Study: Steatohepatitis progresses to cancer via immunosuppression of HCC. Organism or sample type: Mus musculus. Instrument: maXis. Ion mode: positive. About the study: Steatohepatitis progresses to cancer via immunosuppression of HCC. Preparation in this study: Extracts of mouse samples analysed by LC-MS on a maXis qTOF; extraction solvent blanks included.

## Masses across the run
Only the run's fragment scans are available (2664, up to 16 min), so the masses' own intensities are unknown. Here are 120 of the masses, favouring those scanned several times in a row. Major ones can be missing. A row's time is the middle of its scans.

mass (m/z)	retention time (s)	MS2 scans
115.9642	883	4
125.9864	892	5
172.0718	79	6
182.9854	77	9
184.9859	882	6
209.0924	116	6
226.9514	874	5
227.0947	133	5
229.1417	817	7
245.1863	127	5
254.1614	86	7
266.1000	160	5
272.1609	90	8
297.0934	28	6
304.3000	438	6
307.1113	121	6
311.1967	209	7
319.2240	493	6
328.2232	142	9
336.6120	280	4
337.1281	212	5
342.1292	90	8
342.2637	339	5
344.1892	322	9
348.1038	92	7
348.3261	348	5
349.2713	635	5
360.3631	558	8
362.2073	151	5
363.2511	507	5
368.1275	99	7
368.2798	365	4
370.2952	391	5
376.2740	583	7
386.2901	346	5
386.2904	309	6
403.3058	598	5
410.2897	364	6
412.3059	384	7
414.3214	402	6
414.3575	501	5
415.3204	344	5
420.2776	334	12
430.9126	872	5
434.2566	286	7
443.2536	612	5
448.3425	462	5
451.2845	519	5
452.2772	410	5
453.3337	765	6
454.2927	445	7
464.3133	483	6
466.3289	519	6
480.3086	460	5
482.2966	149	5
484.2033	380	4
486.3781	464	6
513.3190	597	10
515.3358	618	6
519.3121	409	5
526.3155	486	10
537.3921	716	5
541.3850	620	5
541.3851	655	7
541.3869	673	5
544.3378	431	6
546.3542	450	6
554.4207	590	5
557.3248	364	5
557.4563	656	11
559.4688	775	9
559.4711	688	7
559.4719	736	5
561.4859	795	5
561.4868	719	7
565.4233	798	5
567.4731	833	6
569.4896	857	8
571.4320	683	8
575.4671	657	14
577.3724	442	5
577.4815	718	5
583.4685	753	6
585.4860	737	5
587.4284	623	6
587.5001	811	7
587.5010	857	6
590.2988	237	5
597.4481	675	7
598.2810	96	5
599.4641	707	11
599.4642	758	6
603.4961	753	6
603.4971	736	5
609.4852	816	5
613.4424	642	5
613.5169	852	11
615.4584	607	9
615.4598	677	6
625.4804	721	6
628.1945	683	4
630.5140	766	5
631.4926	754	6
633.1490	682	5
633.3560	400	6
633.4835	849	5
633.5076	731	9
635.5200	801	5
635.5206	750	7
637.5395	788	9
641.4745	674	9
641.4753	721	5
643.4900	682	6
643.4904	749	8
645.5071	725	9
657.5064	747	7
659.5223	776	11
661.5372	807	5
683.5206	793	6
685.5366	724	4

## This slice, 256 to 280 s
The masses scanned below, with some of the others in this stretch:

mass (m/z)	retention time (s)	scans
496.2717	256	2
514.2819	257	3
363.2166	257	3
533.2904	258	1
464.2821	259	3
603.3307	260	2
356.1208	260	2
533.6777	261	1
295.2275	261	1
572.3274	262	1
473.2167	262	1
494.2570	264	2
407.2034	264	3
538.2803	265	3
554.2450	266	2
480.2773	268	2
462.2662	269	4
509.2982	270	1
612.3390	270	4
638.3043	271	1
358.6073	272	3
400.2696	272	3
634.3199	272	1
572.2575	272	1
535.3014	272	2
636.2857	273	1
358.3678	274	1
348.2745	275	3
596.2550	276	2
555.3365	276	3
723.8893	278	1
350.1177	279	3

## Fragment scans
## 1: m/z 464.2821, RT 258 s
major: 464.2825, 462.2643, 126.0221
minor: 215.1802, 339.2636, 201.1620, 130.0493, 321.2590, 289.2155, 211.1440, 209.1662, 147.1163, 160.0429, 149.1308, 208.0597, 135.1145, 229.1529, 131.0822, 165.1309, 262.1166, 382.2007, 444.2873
Tentative composition C26H42NO4S+. Estimated probability 0.90. Class: Steroids and steroid derivatives.
Peaks:
126.0221 C2H8NO3S+
130.0493 C5H8NO3+
147.1163 C11H15+
149.1308 C11H17+
160.0429 C6H10NO2S+
201.1620 C15H21+
208.0597 C10H10NO4+
215.1802 C16H23+
289.2155 C19H29O2+ loss of C7H13NO2S
382.2007 C20H32NO4S+ loss of C6H10
464.2825 precursor
Possible structures for C26H43NO5S [M+H-H2O]+ (probability):
CC(CCC(=O)NCCS(=O)(=O)O)C1CCC2C3CC=C4CC(O)CCC4(C)C3CCC12C, p=11%
none of these, p=89%

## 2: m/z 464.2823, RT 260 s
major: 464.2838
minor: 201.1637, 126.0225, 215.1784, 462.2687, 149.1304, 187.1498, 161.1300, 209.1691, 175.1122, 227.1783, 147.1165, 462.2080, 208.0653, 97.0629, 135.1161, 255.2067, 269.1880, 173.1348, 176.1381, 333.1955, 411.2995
The ion is C26H42NO4S+. Estimated probability 0.95.
Peaks:
126.0225 C2H8NO3S+
135.1161 C10H15+
147.1165 C11H15+
173.1348 C10H21S+
175.1122 C12H15O+
201.1637 C15H21+
208.0653 C7H14NO4S+
215.1784 C16H23+
227.1783 C17H23+
269.1880 C19H25O+ loss of C7H17NO3S
464.2838 precursor

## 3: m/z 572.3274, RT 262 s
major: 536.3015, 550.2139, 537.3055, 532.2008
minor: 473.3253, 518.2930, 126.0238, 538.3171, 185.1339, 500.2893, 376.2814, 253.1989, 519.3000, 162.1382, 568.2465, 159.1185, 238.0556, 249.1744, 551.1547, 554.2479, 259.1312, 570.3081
Losses from the precursor: 2 H2O to 536.3015, 3 H2O to 518.2930. Formula: undetermined. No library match.

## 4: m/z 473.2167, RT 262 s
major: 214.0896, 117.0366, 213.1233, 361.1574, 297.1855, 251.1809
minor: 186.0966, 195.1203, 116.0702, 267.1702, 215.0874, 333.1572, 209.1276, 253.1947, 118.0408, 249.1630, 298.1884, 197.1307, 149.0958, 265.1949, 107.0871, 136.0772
Tentative composition C26H33O8+. This scan alone may not settle the call. Much of the strong signal is not assigned to this ion.

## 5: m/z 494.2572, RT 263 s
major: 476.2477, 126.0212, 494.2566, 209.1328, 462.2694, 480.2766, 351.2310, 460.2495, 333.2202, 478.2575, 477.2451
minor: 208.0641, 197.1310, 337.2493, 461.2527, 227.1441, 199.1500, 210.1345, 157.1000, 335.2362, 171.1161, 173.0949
Tentative composition C26H40NO6S+. Estimated probability 0.82. Class: Steroids and steroid derivatives.
Peaks:
126.0212 C2H8NO3S+
157.1000 C12H13+
171.1161 C13H15+
173.0949 C12H13O+
197.1310 C15H17+
208.0641 C7H14NO4S+
209.1328 C16H17+
333.2202 C24H29O+
335.2362 C24H31O+
337.2493 C24H33O+ loss of C2H7NO5S
476.2477 C26H38NO5S+ loss of H2O
494.2566 precursor

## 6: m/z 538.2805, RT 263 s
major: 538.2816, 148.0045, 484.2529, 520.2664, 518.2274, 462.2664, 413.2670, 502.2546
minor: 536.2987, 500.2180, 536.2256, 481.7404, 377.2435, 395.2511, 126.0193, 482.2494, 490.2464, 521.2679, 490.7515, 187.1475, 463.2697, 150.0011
Tentatively Taurocholic acid, CC(CCC(=O)NCCS(=O)(=O)O)C1CCC2C3C(O)CC4CC(O)CCC4(C)C3CC(O)C12C or a related isomer (C26H45NO7S, [M+Na]+). Estimated probability 0.58. Class: Steroids and steroid derivatives.
Peaks:
126.0193 C5H4NO3+
482.2494 C23H41NNaO6S+ loss of C3H4O
520.2664 C26H43NNaO6S+ loss of H2O
538.2816 precursor

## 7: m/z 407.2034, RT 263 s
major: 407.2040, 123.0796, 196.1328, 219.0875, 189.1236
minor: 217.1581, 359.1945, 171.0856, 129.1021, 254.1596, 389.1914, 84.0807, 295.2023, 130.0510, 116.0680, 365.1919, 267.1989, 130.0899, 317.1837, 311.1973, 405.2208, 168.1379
Likely formula C18H34N2O4S2 ([M+H]+, ion C18H35N2O4S2+). Estimated probability 0.83. Class: Carboxylic acids and derivatives. This scan alone may not settle the call.
Peaks:
84.0807 C5H10N+
123.0796 C8H11O+
129.1021 C6H13N2O+
130.0510 C5H8NO3+
168.1379 C10H18NO+
189.1236 C8H17N2O3+
196.1328 C11H18NO2+
217.1581 C15H21O+
219.0875 C10H19OS2+ loss of C8H16N2O3
254.1596 C14H24NOS+ loss of C4H11NO3S
365.1919 C16H33N2O3S2+ loss of C2H2O
389.1914 C18H33N2O3S2+ loss of H2O
407.2040 precursor
Possible structures for C18H34N2O4S2 [M+H]+ (probability):
CSCCC(CCCCC(=O)NCCCCC(NC(C)=O)C(=O)O)SC (in silico), p=10%
none of these, p=90%

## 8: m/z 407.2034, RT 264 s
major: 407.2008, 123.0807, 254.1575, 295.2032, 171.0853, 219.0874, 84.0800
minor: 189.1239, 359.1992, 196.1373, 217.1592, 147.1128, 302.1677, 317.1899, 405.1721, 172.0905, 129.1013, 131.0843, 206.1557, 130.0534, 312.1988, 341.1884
Likely formula C18H34N2O4S2 ([M+H]+, ion C18H35N2O4S2+). This scan alone may not settle the call. Estimated probability 0.85.
Peaks:
84.0800 C5H10N+
123.0807 C8H11O+
129.1013 C6H13N2O+
131.0843 C10H11+
147.1128 C6H15N2O2+
171.0853 C9H15OS+
189.1239 C8H17N2O3+
217.1592 C15H21O+
219.0874 C10H19OS2+ loss of C8H16N2O3
254.1575 C14H24NOS+ loss of C4H11NO3S
312.1988 C17H30NO2S+ loss of CH5NO2S
317.1899 C15H29N2O3S+ loss of C3H6OS
341.1884 C17H29N2O3S+
359.1992 C17H31N2O4S+ loss of CH4S
407.2008 precursor
Possible structures for C18H34N2O4S2 [M+H]+ (probability):
CSCCC(CCCCC(=O)NCCCCC(NC(C)=O)C(=O)O)SC (in silico), p=10%
none of these, p=90%

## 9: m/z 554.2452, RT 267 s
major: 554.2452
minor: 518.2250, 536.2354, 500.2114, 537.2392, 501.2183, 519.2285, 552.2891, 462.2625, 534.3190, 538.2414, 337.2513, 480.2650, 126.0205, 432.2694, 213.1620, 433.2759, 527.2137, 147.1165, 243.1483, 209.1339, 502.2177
Losses from the precursor: H2O to 536.2354, 2 H2O to 518.2250, 3 H2O to 500.2114. Formula: undetermined. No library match.

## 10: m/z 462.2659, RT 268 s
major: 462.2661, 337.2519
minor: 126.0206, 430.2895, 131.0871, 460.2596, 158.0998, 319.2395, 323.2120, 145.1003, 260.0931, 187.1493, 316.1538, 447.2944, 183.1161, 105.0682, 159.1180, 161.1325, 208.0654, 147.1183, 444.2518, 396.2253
Tentative composition C26H40NO4S+. This scan alone may not settle the call. Estimated probability 0.86.
Peaks:
105.0682 C8H9+
126.0206 C2H8NO3S+
145.1003 C11H13+
147.1183 C11H15+
158.0998 C8H16NS+
159.1180 C12H15+
161.1325 C12H17+
183.1161 C14H15+
208.0654 C7H14NO4S+
316.1538 C18H22NO4+ loss of C8H18S
319.2395 C24H31+
337.2519 C24H33O+ loss of C2H7NO3S
444.2518 C26H38NO3S+ loss of H2O
462.2661 precursor

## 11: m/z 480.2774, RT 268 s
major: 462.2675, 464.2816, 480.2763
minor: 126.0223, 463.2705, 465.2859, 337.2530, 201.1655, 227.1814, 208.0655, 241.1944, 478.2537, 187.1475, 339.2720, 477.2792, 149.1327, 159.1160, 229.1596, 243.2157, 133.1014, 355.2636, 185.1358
Comes out with scan 6, and the two masses fit one molecule, C26H45NO7S, as [M+Na]+ there and [M+H-2H2O]+ here. Tentatively Taurocholic acid, CC(CCC(=O)NCCS(=O)(=O)O)C1CCC2C3C(O)CC4CC(O)CCC4(C)C3CC(O)C12C or a related isomer (C26H45NO7S, [M+H-2H2O]+). Estimated probability 0.66. Class: Steroids and steroid derivatives.
Peaks:
126.0223 C2H8NO3S+
133.1014 C10H13+
149.1327 C11H17+
159.1160 C12H15+
185.1358 C11H21S+
187.1475 C14H19+
208.0655 C7H14NO4S+
241.1944 C18H25+
243.2157 C15H31S+
339.2720 C21H39OS+ loss of C5H3NO4
462.2675 C26H40NO4S+ loss of H2O
480.2763 precursor

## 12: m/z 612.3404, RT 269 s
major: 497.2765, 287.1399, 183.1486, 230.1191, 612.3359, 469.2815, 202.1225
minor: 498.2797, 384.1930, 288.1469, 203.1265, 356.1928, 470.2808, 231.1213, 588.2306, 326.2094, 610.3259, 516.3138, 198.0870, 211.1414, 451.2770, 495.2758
Likely formula C32H45N5O7 ([M+H]+, ion C32H46N5O7+). Estimated probability 0.89.
Peaks:
183.1486 C10H19N2O+
198.0870 C8H12N3O3+
202.1225 C13H16NO+
211.1414 C6H19N4O4+
230.1191 C14H16NO2+
384.1930 C21H26N3O4+
497.2765 C27H37N4O5+ loss of C5H9NO2
516.3138 C27H42N5O5+ loss of C5H4O2
612.3359 precursor

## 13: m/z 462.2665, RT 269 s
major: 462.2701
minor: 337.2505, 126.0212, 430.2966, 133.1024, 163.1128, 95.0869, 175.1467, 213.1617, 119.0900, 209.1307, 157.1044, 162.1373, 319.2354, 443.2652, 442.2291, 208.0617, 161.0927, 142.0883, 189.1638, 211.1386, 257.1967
Tentative composition C26H40NO4S+. This scan alone may not settle the call. Estimated probability 0.89.
Peaks:
95.0869 C7H11+
119.0900 C6H15S+
126.0212 C2H8NO3S+
133.1024 C10H13+
157.1044 C9H17S+
163.1128 C11H15O+
175.1467 C13H19+
189.1638 C14H21+
209.1307 C16H17+
213.1617 C16H21+
337.2505 C24H33O+ loss of C2H7NO3S
430.2966 C26H40NO4+ loss of S
462.2701 precursor

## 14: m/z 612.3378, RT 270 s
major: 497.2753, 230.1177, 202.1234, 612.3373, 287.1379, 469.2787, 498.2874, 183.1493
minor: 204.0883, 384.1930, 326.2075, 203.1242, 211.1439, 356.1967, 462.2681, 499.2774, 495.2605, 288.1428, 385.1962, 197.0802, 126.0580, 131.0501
Likely formula C32H45N5O7 ([M+H]+, ion C32H46N5O7+). Estimated probability 0.91.
Peaks:
131.0501 C9H7O+
183.1493 C10H19N2O+
202.1234 C13H16NO+
211.1439 C11H19N2O2+
230.1177 C14H16NO2+
287.1379 C16H19N2O3+
326.2075 C16H28N3O4+
384.1930 C21H26N3O4+
469.2787 C26H37N4O4+ loss of C6H9NO3
495.2605 C27H35N4O5+ loss of C5H11NO2
497.2753 C27H37N4O5+ loss of C5H9NO2
612.3373 precursor

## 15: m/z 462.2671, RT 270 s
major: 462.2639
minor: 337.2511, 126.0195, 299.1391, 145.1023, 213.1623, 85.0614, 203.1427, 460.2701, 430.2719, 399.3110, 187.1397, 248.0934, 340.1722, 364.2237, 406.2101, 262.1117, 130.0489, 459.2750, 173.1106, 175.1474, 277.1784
The ion is C26H40NO4S+. This scan alone may not settle the call. Estimated probability 0.94.
Peaks:
126.0195 C5H4NO3+
130.0489 C5H8NO3+
145.1023 C11H13+
175.1474 C13H19+
203.1427 C14H19O+
213.1623 C16H21+
262.1117 C11H20NO4S+
277.1784 C17H25O3+ loss of C9H15NOS
337.2511 C24H33O+ loss of C2H7NO3S
364.2237 C24H30NO2+
462.2639 precursor

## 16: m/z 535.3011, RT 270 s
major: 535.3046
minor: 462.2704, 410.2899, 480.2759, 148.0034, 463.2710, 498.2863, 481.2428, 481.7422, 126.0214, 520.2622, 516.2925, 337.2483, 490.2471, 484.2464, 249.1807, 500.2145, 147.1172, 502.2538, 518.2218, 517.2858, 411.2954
Tentative composition C25H47N2O8S+. This scan alone may not settle the call. Estimated probability 0.72.
Peaks:
126.0214 C2H8NO3S+
147.1172 C11H15+
249.1807 C11H25N2O4+
490.2471 C23H40NO8S+ loss of C2H7N
535.3046 precursor
Possible structures for C25H46N2O8S [M+H]+ (probability):
C[N+](C)(C)CC(CC(=O)[O-])OC(=O)CCCCCCCC=CCCCCCC(=O)NCCS(=O)(=O)O (in silico), p=13%
none of these, p=87%

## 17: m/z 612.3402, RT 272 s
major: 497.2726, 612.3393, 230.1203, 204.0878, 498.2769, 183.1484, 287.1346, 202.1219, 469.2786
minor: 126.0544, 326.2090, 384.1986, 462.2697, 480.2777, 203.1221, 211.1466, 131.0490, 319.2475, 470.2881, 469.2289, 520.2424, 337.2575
Likely formula C32H45N5O7 ([M+H]+, ion C32H46N5O7+). Estimated probability 0.89.
Peaks:
126.0544 C6H8NO2+
131.0490 C9H7O+
183.1484 C10H19N2O+
202.1219 C13H16NO+
211.1466 C16H19+
287.1346 C11H19N4O5+
469.2289 C26H33N2O6+ loss of C6H13N3O
469.2786 C26H37N4O4+ loss of C6H9NO3
497.2726 C27H37N4O5+ loss of C5H9NO2
520.2424 C29H34N3O6+
612.3393 precursor

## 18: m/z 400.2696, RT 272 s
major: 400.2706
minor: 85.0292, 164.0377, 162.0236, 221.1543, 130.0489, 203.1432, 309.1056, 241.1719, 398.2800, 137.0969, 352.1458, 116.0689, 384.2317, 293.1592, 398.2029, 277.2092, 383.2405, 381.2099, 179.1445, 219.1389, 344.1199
Tentative composition C21H38NO6+. This scan alone may not settle the call.

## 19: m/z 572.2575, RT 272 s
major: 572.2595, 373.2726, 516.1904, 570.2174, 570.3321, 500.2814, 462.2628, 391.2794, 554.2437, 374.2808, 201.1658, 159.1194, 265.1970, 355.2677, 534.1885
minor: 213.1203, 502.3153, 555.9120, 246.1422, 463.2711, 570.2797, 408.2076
Losses from the precursor: H2O to 554.2437, C4H8 to 516.1904. Formula: undetermined. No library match.

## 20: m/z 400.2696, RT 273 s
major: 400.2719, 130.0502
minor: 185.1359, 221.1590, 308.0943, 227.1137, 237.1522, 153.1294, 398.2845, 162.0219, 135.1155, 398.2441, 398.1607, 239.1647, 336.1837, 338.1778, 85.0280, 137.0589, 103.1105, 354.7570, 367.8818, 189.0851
Tentative composition C21H38NO6+. This scan alone may not settle the call.

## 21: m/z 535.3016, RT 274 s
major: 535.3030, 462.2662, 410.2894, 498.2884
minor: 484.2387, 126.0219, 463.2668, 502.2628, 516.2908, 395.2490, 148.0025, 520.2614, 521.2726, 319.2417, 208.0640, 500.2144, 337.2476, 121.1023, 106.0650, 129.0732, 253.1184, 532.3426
Tentative composition C25H47N2O8S+. This scan alone may not settle the call. Estimated probability 0.66.
Peaks:
106.0650 C7H8N+
121.1023 C9H13+
126.0219 C2H8NO3S+
129.0732 C7H13S+
208.0640 C7H14NO4S+
253.1184 C12H17N2O4+
337.2476 C19H33N2O3+ loss of C6H14O5S
535.3030 precursor
Possible structures for C25H46N2O8S [M+H]+ (probability):
C[N+](C)(C)CC(CC(=O)[O-])OC(=O)CCCCCCCC=CCCCCCC(=O)NCCS(=O)(=O)O (in silico), p=13%
none of these, p=87%

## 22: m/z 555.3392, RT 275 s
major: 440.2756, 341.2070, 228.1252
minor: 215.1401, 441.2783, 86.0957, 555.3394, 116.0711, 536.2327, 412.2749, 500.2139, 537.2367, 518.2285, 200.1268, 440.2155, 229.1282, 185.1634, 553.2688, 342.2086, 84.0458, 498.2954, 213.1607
Likely formula C27H46N4O8 ([M+H]+, ion C27H47N4O8+). Estimated probability 0.92. Class: Carboxylic acids and derivatives.
Peaks:
84.0458 C4H6NO+
86.0957 C5H12N+
116.0711 C5H10NO2+
185.1634 C10H21N2O+
200.1268 C10H18NO3+
213.1607 C11H21N2O2+
215.1401 C10H19N2O3+
341.2070 C17H29N2O5+
440.2756 C22H38N3O6+ loss of C5H9NO2
555.3394 precursor

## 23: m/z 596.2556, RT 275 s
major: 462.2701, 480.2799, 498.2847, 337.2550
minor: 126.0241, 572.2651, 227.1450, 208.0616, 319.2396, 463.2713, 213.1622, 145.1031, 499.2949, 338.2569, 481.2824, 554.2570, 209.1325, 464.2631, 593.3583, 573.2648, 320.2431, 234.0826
Tentatively 3-Sulfocholyltaurine, CC(CCC(=O)NCCS(=O)(=O)O)C1CCC2C3C(O)CC4CC(OS(=O)(=O)O)CCC4(C)C3CC(O)C12C or a related isomer (C26H45NO10S2, [M+H]+). Estimated probability 0.51. Class: Steroids and steroid derivatives.
Peaks:
145.1031 C8H17S+
209.1325 C16H17+
213.1622 C16H21+
319.2396 C24H31+
498.2847 C26H44NO6S+ loss of H2O4S
Possible structures for C26H45NO10S2 [M+H]+ (probability):
3-Sulfocholyltaurine, CC(CCC(=O)NCCS(=O)(=O)O)C1CCC2C3C(O)CC4CC(OS(=O)(=O)O)CCC4(C)C3CC(O)C12C, p=32%
CC(CCC(=O)NCCS(=O)(=O)O)C1CCC2C3C(OS(=O)(=O)O)CC4CC(O)CCC4(C)C3CC(O)C12C, p=7%
CC(CCC(=O)NCCS(=O)(=O)O)C1CCC2C3C(OS(=O)(=O)O)C(O)C4CC(O)CCC4(C)C3CCC12C, p=3%
none of these, p=58%

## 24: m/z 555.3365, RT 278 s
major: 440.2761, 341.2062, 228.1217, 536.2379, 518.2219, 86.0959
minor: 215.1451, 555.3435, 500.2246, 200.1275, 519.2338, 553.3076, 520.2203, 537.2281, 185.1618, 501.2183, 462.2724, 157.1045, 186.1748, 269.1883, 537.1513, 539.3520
Likely formula C27H46N4O8 ([M+H]+, ion C27H47N4O8+). Estimated probability 0.88. Class: Carboxylic acids and derivatives. This scan alone may not settle the call.
Peaks:
86.0959 C5H12N+
200.1275 C10H18NO3+
215.1451 C15H19O+
228.1217 C11H18NO4+
440.2761 C22H38N3O6+ loss of C5H9NO2
555.3435 precursor

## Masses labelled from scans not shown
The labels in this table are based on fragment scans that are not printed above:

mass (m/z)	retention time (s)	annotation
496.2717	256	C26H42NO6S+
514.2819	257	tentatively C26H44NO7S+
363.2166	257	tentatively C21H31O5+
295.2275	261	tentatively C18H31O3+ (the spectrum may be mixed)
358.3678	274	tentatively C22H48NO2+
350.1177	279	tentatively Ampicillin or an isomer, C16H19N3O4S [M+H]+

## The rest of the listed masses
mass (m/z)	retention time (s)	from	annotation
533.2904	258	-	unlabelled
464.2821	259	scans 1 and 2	tentatively C26H42NO4S+
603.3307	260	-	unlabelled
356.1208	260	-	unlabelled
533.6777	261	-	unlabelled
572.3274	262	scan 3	unlabelled
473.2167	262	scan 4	tentatively C26H33O8+ (the spectrum may be mixed)
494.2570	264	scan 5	tentatively C26H40NO6S+
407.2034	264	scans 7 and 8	probably C18H34N2O4S2 [M+H]+
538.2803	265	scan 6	tentatively Taurocholic acid or an isomer, C26H45NO7S [M+Na]+
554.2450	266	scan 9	unlabelled
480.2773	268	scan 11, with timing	probably [M+H-2H2O]+ of the molecule that gives 538.2803 (tentatively Taurocholic acid or an isomer)
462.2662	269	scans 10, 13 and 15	tentatively C26H40NO4S+
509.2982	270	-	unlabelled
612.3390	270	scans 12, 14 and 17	probably C32H45N5O7 [M+H]+
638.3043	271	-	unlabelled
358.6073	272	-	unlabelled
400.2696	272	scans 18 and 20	tentatively C21H38NO6+
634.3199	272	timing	probably [M+Na]+ of the molecule that gives 612.3390 (C32H45N5O7)
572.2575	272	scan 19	unlabelled
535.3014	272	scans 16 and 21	tentatively C25H47N2O8S+
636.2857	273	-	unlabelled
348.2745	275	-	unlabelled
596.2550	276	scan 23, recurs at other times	tentatively 3-Sulfocholyltaurine or an isomer, C26H45NO10S2 [M+H]+ (perhaps background, or a peak's tail)
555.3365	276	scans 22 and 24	probably C27H46N4O8 [M+H]+
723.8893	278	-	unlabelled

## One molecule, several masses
- At 265 s, 2 masses probably come from one molecule, tentatively Taurocholic acid or an isomer (C26H45NO7S): 538.2803 [M+Na]+ and 480.2773 [M+H-2H2O]+.
- At 270 s, 2 masses probably come from one molecule, C32H45N5O7: 612.3390 [M+H]+ and 634.3199 [M+Na]+.